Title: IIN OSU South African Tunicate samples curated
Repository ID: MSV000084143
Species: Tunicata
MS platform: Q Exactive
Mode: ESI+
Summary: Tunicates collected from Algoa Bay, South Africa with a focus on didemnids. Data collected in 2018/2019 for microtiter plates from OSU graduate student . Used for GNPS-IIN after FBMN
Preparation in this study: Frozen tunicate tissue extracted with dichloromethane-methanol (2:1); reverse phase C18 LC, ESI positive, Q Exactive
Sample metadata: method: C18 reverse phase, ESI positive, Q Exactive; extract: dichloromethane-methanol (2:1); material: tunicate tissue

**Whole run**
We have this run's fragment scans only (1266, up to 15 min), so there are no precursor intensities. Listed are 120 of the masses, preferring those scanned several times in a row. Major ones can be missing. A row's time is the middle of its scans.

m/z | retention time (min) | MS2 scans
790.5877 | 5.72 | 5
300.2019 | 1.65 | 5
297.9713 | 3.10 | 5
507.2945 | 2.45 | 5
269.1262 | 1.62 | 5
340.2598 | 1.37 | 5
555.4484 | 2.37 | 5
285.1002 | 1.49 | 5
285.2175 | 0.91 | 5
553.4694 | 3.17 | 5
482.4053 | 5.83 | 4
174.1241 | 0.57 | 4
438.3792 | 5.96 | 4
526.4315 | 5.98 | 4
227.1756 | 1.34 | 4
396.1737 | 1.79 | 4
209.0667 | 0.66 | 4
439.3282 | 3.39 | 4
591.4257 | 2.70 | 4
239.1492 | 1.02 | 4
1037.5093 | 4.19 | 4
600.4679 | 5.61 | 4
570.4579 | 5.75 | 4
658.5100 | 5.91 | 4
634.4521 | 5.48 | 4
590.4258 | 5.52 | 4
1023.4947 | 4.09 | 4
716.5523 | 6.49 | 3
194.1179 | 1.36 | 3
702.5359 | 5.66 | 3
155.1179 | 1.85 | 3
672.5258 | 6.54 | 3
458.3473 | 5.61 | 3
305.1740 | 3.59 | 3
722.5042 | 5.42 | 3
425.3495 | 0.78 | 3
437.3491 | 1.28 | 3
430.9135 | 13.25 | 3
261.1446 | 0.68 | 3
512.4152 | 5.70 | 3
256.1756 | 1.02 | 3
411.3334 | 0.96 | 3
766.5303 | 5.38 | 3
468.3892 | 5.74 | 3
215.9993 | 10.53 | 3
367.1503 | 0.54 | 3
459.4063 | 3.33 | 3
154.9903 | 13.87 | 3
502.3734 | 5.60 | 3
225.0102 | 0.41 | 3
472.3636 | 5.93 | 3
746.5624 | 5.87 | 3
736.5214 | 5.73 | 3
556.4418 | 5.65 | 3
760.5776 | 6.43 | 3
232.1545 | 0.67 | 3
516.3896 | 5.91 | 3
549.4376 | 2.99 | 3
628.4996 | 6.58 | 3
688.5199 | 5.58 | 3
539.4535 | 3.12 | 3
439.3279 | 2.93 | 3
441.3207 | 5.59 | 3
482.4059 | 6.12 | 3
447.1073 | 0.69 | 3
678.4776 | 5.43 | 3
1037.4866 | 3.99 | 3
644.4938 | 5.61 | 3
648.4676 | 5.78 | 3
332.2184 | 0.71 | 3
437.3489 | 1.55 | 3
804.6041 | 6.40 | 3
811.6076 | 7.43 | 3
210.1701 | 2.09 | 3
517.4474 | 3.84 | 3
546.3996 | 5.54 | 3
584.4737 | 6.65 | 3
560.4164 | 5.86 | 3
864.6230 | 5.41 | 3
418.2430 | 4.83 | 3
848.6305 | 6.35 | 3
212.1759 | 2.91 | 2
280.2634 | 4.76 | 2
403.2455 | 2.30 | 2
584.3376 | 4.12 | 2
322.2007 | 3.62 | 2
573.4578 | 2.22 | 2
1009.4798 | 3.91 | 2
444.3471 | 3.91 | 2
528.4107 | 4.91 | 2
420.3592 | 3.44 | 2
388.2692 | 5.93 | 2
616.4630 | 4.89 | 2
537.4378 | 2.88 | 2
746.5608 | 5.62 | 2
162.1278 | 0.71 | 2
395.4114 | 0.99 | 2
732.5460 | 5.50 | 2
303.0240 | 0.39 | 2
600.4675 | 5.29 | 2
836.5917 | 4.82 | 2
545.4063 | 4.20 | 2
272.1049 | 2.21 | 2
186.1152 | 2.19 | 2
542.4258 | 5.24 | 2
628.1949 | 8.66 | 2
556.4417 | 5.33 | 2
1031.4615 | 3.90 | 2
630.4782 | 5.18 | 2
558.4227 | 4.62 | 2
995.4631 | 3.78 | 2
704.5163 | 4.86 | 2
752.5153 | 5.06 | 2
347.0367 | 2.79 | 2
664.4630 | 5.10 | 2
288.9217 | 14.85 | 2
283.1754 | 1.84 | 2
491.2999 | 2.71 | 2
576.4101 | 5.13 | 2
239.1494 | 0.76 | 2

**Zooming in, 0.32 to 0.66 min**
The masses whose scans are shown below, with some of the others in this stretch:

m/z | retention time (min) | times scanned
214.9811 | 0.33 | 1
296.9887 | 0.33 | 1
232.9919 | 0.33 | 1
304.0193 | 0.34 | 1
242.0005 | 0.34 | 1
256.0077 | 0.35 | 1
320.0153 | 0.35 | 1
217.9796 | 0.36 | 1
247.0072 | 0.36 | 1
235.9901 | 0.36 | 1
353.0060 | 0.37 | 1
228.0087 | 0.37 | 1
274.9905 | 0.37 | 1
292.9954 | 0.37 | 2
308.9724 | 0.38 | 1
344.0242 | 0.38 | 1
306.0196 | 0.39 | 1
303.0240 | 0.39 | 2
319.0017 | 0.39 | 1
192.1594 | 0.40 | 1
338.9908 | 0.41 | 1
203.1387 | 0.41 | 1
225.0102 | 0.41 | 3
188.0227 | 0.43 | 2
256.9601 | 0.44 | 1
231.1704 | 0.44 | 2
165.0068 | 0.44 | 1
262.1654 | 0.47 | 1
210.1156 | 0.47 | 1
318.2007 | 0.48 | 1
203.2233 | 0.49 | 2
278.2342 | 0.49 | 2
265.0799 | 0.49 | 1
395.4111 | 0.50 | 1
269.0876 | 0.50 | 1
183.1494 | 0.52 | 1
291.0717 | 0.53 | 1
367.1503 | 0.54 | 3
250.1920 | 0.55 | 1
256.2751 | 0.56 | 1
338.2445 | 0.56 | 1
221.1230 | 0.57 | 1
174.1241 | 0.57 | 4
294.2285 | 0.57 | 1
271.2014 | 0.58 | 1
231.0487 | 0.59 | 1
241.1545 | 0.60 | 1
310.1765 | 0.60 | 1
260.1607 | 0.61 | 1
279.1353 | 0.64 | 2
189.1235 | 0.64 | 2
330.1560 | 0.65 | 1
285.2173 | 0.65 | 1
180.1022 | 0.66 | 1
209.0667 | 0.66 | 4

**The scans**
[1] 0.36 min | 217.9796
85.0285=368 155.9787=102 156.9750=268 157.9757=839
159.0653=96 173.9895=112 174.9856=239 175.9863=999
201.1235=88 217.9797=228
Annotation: Reads as inorganic or metal-containing ion. (p = 0.80)

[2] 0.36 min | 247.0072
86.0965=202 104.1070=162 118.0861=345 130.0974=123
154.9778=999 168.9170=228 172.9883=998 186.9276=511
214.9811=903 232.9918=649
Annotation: Neutral losses: CH4O to 214.9811.

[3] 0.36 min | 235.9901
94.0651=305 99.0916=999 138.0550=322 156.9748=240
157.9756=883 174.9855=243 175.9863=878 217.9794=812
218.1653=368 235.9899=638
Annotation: Reads as inorganic or metal-containing ion. (p = 0.80)

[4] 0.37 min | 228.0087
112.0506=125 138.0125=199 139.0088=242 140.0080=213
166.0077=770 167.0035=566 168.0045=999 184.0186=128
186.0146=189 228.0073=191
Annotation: Tentative formulas, best first: C7H6N3O4S+, score 0.09. Neutral losses: CO2 to 184.0186.

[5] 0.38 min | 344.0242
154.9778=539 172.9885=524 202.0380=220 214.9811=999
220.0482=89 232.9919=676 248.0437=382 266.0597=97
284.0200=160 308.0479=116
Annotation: Neutral losses: HCl to 308.0479, C5H7NO3 to 214.9811.

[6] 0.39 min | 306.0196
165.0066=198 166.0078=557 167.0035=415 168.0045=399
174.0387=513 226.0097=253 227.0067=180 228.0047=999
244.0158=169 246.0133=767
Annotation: Not annotated.

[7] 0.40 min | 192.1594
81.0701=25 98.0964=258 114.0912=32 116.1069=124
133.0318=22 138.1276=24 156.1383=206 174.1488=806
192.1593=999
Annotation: Triisopropanolamine, C9H21NO3, [M+H]+, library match (level 2). SMILES CC(O)CN(CC(C)O)CC(C)O.
Assigned peaks: 81.0701 = C6H9+; 98.0964 = C6H12N+; 114.0912 = C6H12NO+; 116.1069 = C6H14NO+ (loss of C3H8O2); 138.1276 = C9H16N+ (loss of 3 H2O); 156.1383 = C9H18NO+ (loss of 2 H2O); 174.1488 = C9H20NO2+ (loss of H2O); 192.1593 = precursor

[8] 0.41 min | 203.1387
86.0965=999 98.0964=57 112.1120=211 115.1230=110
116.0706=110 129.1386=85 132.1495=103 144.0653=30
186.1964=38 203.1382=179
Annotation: Ion C9H19N2O3+, likely [M+H]+ of C9H18N2O3; structure open. (p = 0.94). Likely class: Carboxylic acids and derivatives.
Assigned peaks: 86.0965 = C5H12N+ (loss of C4H7NO3); 98.0964 = C6H12N+ (loss of C3H7NO3); 112.1120 = C7H14N+ (loss of C2H5NO3); 115.1230 = C6H15N2+ (loss of C3H4O3); 116.0706 = C5H10NO2+ (loss of C4H9NO); 129.1386 = C7H17N2+ (loss of C2H2O3); 203.1382 = precursor

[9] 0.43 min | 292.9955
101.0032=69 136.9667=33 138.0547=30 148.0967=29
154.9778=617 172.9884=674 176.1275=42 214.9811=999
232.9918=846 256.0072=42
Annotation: Best ion formula, uncertain: C8H11KN2NaO4S+. Another ion of the same compound would help confirm this.

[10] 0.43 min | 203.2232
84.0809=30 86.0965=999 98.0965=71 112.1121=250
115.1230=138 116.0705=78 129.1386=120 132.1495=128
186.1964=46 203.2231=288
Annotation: Ion C10H27N4+, likely [M+H]+ of C10H26N4; structure open. (p = 0.97). Likely class: Organonitrogen compounds.
Assigned peaks: 86.0965 = C5H12N+ (loss of C5H15N3); 98.0965 = C6H12N+; 115.1230 = C6H15N2+ (loss of C4H12N2); 129.1386 = C7H17N2+ (loss of C3H10N2); 132.1495 = C6H18N3+ (loss of C4H9N); 186.1964 = C10H24N3+ (loss of NH3); 203.2231 = precursor
Structure candidates for C10H26N4 [M+H]+, most likely first: Spermine, NCCCNCCCCNCCCN, p=17%; something else, p=83%

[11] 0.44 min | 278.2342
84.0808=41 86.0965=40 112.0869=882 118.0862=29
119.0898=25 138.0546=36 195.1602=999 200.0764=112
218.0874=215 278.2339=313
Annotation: Ion C15H28N5+, likely [M+H]+ of C15H27N5; structure open. (p = 0.72).
Assigned peaks: 84.0808 = C5H10N+ (loss of C10H18N4); 112.0869 = C5H10N3+ (loss of C10H18N2); 195.1602 = C10H19N4+ (loss of C5H9N); 278.2339 = precursor

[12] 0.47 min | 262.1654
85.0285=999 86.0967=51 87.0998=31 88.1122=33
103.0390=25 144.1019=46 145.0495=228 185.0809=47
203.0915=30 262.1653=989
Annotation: [M+H]+ of CAR 5:0;O, C12H23NO5 (rule-based lipid annotation).
Assigned peaks: 85.0285 = C4H5O2+ (loss of C8H19NO3); 86.0967 = C5H12N+ (loss of C7H12O5); 144.1019 = C7H14NO2+ (loss of C5H10O3); 145.0495 = C6H9O4+ (loss of C6H15NO); 185.0809 = C9H13O4+; 262.1653 = precursor

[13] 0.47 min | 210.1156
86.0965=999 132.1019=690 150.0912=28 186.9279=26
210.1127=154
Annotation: Tentative formulas, best first: C8H20NO3S+, score 0.74. Assuming C8H20NO3S+: assigned product ions: 132.1019 C6H14NO2+, 86.0965 C5H12N+.

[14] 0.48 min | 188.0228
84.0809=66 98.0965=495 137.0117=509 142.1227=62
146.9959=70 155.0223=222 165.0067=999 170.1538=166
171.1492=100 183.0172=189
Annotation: Likely calcium adduct ion: CaC5H10NO4+. (p = 0.95)

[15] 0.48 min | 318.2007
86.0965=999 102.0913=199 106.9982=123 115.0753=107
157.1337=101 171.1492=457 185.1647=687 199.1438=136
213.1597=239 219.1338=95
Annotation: Ion C14H28N3O5+, likely [M+H]+ of C14H27N3O5; structure open. (p = 0.95).
Assigned peaks: 86.0965 = C5H12N+; 102.0913 = C5H12NO+; 106.9982 = C2H3O5+; 115.0753 = C6H11O2+; 157.1337 = C8H17N2O+ (loss of C6H11NO4); 171.1492 = C9H19N2O+ (loss of C5H9NO4); 185.1647 = C10H21N2O+ (loss of C4H7NO4); 199.1438 = C10H19N2O2+ (loss of C4H9NO3); 213.1597 = C11H21N2O2+ (loss of C3H7NO3); 219.1338 = C9H19N2O4+ (loss of C5H9NO)

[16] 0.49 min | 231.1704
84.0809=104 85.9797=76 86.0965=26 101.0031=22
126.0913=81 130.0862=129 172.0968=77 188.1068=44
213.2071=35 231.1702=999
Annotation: Ion C11H23N2O3+, likely [M+H]+ of C11H22N2O3; structure open. (p = 0.82). Likely class: Carboxylic acids and derivatives.
Assigned peaks: 84.0809 = C5H10N+ (loss of C6H13NO3); 86.0965 = C5H12N+ (loss of C6H11NO3); 126.0913 = C7H12NO+ (loss of C4H11NO2); 130.0862 = C6H12NO2+ (loss of C5H11NO); 172.0968 = C8H14NO3+ (loss of C3H9N); 231.1702 = precursor

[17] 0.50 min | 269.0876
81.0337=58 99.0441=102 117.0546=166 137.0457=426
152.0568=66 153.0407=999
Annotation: Ion C10H13N4O5+, likely [M+H]+ of C10H12N4O5; structure open. (p = 0.93).
Assigned peaks: 81.0337 = C5H5O+ (loss of C5H8N4O4); 99.0441 = C5H7O2+ (loss of C5H6N4O3); 117.0546 = C5H9O3+ (loss of C5H4N4O2); 137.0457 = C5H5N4O+ (loss of C5H8O4); 153.0407 = C5H5N4O2+ (loss of C5H8O3)
Structure candidates for C10H12N4O5 [M+H]+, most likely first: O=c1[nH]c(=O)c2ncn(C3CC(O)C(CO)O3)c2[nH]1, p=6%; O=c1c2ncn(C3CC(O)C(CO)O3)c2ncn1O, p=4%; something else, p=90%

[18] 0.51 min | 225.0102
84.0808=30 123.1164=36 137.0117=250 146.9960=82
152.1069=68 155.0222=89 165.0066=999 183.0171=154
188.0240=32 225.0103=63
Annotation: Best ion formula, uncertain: C7H10KN2O2S+. (p = 0.85).
Assigned peaks: 137.0117 = C4H6KN2O+ (loss of C3H4OS); 146.9960 = C5H4KN2O+ (loss of C2H6OS); 155.0222 = C4H8KN2O2+ (loss of C3H2S); 165.0066 = C5H6KN2O2+ (loss of C2H4S); 225.0103 = precursor

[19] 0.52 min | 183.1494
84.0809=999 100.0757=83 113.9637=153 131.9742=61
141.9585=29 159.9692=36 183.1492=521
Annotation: Ion C10H19N2O+, likely [M+H]+ of C10H18N2O; structure open. (p = 0.71).
Assigned peaks: 84.0809 = C5H10N+ (loss of C5H9NO); 100.0757 = C5H10NO+ (loss of C5H9N); 183.1492 = precursor

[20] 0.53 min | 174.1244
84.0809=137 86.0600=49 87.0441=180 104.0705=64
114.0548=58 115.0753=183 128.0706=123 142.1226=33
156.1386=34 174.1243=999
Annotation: Ion C7H16N3O2+, likely [M+H]+ of C7H15N3O2; structure open. (p = 0.78).
Assigned peaks: 84.0809 = C5H10N+ (loss of C2H6N2O2); 86.0600 = C4H8NO+ (loss of C3H8N2O); 87.0441 = C4H7O2+ (loss of C3H9N3); 104.0705 = C4H10NO2+ (loss of C3H6N2); 114.0548 = C5H8NO2+ (loss of C2H8N2); 115.0753 = C6H11O2+ (loss of CH5N3); 128.0706 = C6H10NO2+ (loss of CH6N2); 174.1243 = precursor
Structure candidates for C7H15N3O2 [M+H]+, most likely first: CN=C(NC)NCCCC(=O)O (in silico), p=20%; something else, p=80%

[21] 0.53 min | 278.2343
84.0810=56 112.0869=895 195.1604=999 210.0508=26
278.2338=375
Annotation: Ion C15H28N5+, likely [M+H]+ of C15H27N5; structure open. (p = 0.73).
Assigned peaks: 84.0810 = C5H10N+ (loss of C10H18N4); 112.0869 = C5H10N3+ (loss of C10H18N2); 195.1604 = C10H19N4+ (loss of C5H9N); 278.2338 = precursor

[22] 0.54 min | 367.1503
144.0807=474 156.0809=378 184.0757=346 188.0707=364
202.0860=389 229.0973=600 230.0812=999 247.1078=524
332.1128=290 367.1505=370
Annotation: Tentative formulas, best first: C17H23N2O7+, score 0.84. Top candidate: [M+H]+ of C17H22N2O7. Assuming C17H23N2O7+: peaks explained: 332.1128 C17H18NO6+, 247.1078 C13H15N2O3+, 230.0812 C13H12NO3+, 229.0973 C13H13N2O2+, 202.0860 C12H12NO2+, 188.0707 C11H10NO2+, 184.0757 C12H10NO+, 156.0809 C11H10N+, 144.0807 C10H10N+. Neutral losses: H2O + NH3 to 332.1128.

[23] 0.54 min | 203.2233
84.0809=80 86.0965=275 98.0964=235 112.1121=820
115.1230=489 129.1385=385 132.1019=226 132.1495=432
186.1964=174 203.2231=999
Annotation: The ion is C10H27N4+. (p = 1.00).
Assigned peaks: 84.0809 = C5H10N+; 86.0965 = C5H12N+ (loss of C5H15N3); 98.0964 = C6H12N+; 115.1230 = C6H15N2+ (loss of C4H12N2); 129.1385 = C7H17N2+ (loss of C3H10N2); 132.1495 = C6H18N3+ (loss of C4H9N); 186.1964 = C10H24N3+ (loss of NH3); 203.2231 = precursor

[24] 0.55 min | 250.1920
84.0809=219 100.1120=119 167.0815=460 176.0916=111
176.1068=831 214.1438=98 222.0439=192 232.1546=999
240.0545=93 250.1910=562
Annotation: Fragments with one fitting formula: 100.1120 C6H14N+, 84.0809 C5H10N+.

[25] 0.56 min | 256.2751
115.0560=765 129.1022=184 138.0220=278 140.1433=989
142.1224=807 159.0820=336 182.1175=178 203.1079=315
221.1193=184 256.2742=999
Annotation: Best ion formula, uncertain: C15H34N3+. This scan alone may not settle the call.

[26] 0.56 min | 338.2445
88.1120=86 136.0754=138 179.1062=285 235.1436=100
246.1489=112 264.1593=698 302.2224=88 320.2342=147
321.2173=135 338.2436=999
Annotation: Best ion formula, uncertain: C18H32N3O3+. (p = 0.82).
Assigned peaks: 88.1120 = C5H14N+; 136.0754 = C8H10NO+; 179.1062 = C11H15O2+ (loss of C7H17N3O); 235.1436 = C13H19N2O2+ (loss of C5H13NO); 246.1489 = C15H20NO2+; 264.1593 = C15H22NO3+ (loss of C3H10N2); 302.2224 = C18H28N3O+ (loss of 2 H2O); 320.2342 = C18H30N3O2+ (loss of H2O); 321.2173 = C18H29N2O3+ (loss of NH3); 338.2436 = precursor

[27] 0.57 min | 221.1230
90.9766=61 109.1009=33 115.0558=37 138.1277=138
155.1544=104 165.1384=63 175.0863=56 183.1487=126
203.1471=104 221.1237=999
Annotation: No annotation.

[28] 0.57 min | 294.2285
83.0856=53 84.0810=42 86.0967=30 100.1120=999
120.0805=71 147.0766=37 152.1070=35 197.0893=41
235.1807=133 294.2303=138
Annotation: Ion C14H32NO5+, likely [M+H]+ of C14H31NO5; structure open. (p = 0.95). Likely class: Organooxygen compounds.
Assigned peaks: 83.0856 = C6H11+; 84.0810 = C5H10N+; 100.1120 = C6H14N+ (loss of C8H18O5); 120.0805 = C8H10N+; 294.2303 = precursor
Structure candidates for C14H31NO5 [M+H]+, most likely first: NCCCCCCOCCOCCOCCOCCO (in silico), p=14%; something else, p=86%

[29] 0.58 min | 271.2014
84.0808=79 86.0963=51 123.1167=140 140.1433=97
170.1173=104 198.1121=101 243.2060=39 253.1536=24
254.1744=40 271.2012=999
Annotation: Ion C14H27N2O3+, likely [M+H]+ of C14H26N2O3; structure open. (p = 0.92).
Assigned peaks: 84.0808 = C5H10N+ (loss of C9H17NO3); 86.0963 = C5H12N+ (loss of C9H15NO3); 123.1167 = C9H15+ (loss of C5H12N2O3); 140.1433 = C9H18N+ (loss of C5H9NO3); 170.1173 = C9H16NO2+ (loss of C5H11NO); 198.1121 = C10H16NO3+ (loss of C4H11N); 243.2060 = C13H27N2O2+ (loss of CO); 254.1744 = C14H24NO3+ (loss of NH3); 271.2012 = precursor
Structure candidates for C14H26N2O3 [M+H]+, most likely first: CC1(C)CC(N(C=O)CCCC(=O)O)CC(C)(C)N1 (in silico), p=16%; CC1(C)CC(NC(=O)CCCC(=O)O)CC(C)(C)N1, p=5%; something else, p=79%

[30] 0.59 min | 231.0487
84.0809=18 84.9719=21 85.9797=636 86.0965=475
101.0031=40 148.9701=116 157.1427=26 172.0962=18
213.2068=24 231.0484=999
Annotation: Reads as inorganic or metal-containing ion. This scan alone may not settle the call. (p = 0.78)

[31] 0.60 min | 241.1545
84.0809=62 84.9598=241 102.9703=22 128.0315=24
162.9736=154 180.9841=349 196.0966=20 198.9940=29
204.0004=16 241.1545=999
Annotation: Best ion formula, uncertain: C12H21N2O3+. The call may need more than this one scan.

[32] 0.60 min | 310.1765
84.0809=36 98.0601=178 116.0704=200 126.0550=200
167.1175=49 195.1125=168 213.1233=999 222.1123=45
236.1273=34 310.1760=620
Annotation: Likely Pro-Pro-Pro, O=C(O)C1CCCN1C(=O)C1CCCN1C(=O)C1CCCN1 or a close isomer (C15H23N3O4, [M+H]+). (p = 0.75).
Assigned peaks: 98.0601 = C5H8NO+; 116.0704 = C5H10NO2+ (loss of C10H14N2O2); 126.0550 = C6H8NO2+ (loss of C9H16N2O2); 167.1175 = C9H15N2O+ (loss of C6H9NO3); 195.1125 = C10H15N2O2+ (loss of C5H9NO2); 213.1233 = C10H17N2O3+ (loss of C5H7NO); 222.1123 = C12H16NO3+ (loss of C3H8N2O); 310.1760 = precursor

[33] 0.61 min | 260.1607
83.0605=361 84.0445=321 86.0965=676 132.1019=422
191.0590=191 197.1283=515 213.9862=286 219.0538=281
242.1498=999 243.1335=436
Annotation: Ion C11H22N3O4+, likely [M+H]+ of C11H21N3O4; structure open. (p = 0.95).
Assigned peaks: 83.0605 = C4H7N2+ (loss of C7H15NO4); 84.0445 = C4H6NO+ (loss of C7H16N2O3); 86.0965 = C5H12N+ (loss of C6H10N2O4); 132.1019 = C6H14NO2+ (loss of C5H8N2O2); 197.1283 = C10H17N2O2+ (loss of CH5NO2); 242.1498 = C11H20N3O3+ (loss of H2O); 243.1335 = C11H19N2O4+ (loss of NH3)
Structure candidates for C11H21N3O4 [M+H]+, most likely first: Gln-Ile, CCC(C)C(NC(=O)C(N)CCC(N)=O)C(=O)O, p=10%; Gln-Leu, CC(C)CC(NC(=O)C(N)CCC(N)=O)C(=O)O, p=6%; something else, p=84%

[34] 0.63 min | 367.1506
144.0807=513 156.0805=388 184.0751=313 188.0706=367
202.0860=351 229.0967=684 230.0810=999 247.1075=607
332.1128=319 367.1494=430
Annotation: Tentative formulas, best first: C17H23N2O7+, score 0.62. Assuming C17H23N2O7+: fragments: 332.1128 C17H18NO6+, 247.1075 C13H15N2O3+, 230.0810 C13H12NO3+, 229.0967 C13H13N2O2+, 202.0860 C12H12NO2+, 188.0706 C11H10NO2+, 184.0751 C12H10NO+, 156.0805 C11H10N+, 144.0807 C10H10N+. Neutral losses: H2O + NH3 to 332.1128.

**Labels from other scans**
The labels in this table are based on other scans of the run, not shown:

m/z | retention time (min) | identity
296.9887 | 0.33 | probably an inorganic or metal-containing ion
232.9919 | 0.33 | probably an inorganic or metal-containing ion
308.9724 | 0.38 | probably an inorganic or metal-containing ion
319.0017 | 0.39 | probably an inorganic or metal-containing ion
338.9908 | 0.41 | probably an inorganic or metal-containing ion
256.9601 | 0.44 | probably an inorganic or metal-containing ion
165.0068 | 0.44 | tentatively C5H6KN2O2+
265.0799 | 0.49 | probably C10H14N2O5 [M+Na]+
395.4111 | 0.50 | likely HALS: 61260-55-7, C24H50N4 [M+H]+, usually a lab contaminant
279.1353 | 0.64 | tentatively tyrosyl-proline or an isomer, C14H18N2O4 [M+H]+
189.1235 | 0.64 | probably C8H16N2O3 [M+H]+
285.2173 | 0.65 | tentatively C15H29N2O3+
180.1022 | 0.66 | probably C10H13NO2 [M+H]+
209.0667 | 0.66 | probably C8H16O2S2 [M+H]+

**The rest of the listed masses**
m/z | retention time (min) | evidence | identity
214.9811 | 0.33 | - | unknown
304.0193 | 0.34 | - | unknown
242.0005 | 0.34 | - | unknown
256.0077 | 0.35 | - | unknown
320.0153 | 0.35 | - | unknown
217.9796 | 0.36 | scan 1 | probably an inorganic or metal-containing ion
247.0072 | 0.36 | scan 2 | unknown
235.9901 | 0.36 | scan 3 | probably an inorganic or metal-containing ion
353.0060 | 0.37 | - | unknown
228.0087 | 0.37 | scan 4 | unknown
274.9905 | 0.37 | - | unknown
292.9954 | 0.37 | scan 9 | tentatively C8H11KN2NaO4S+
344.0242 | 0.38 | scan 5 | unknown
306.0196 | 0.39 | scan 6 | unknown
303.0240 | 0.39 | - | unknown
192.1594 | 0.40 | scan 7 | putatively Triisopropanolamine, C9H21NO3 [M+H]+, usually a lab contaminant
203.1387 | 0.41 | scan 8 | probably C9H18N2O3 [M+H]+
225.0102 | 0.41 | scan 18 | tentatively C7H10KN2O2S+
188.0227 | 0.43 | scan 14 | probably a calcium adduct ion
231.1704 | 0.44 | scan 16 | probably C11H22N2O3 [M+H]+
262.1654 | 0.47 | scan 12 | CAR 5:0;O, C12H23NO5 [M+H]+
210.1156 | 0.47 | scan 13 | unknown
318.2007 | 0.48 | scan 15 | probably C14H27N3O5 [M+H]+
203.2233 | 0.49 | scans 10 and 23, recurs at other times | probably C10H26N4 [M+H]+ (perhaps background, or a peak's tail)
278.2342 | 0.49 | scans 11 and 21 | probably C15H27N5 [M+H]+
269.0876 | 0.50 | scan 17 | probably C10H12N4O5 [M+H]+
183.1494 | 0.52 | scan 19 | probably C10H18N2O [M+H]+
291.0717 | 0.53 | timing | probably [M+Na]+ of the molecule that gives 269.0876 (C10H12N4O5)
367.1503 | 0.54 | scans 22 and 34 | unknown
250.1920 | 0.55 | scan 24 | unknown
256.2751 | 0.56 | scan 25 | tentatively C15H34N3+
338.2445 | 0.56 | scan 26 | tentatively C18H32N3O3+
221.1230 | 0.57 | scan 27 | unknown
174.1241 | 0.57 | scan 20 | probably C7H15N3O2 [M+H]+
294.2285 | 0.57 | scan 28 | probably C14H31NO5 [M+H]+
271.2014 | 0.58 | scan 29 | probably C14H26N2O3 [M+H]+
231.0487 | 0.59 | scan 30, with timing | probably [M+Na]+ of the molecule that gives 209.0667 (C8H16O2S2)
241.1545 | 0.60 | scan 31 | tentatively C12H21N2O3+
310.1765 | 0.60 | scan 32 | likely Pro-Pro-Pro or an isomer, C15H23N3O4 [M+H]+
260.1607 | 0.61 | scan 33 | probably C11H21N3O4 [M+H]+
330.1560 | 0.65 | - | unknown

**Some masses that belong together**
- At 0.50 min, 2 masses probably come from one molecule, C10H12N4O5: 269.0876 [M+H]+ and 291.0717 [M+Na]+.
- At 0.66 min, 2 masses probably come from one molecule, C8H16O2S2: 209.0667 [M+H]+ and 231.0487 [M+Na]+.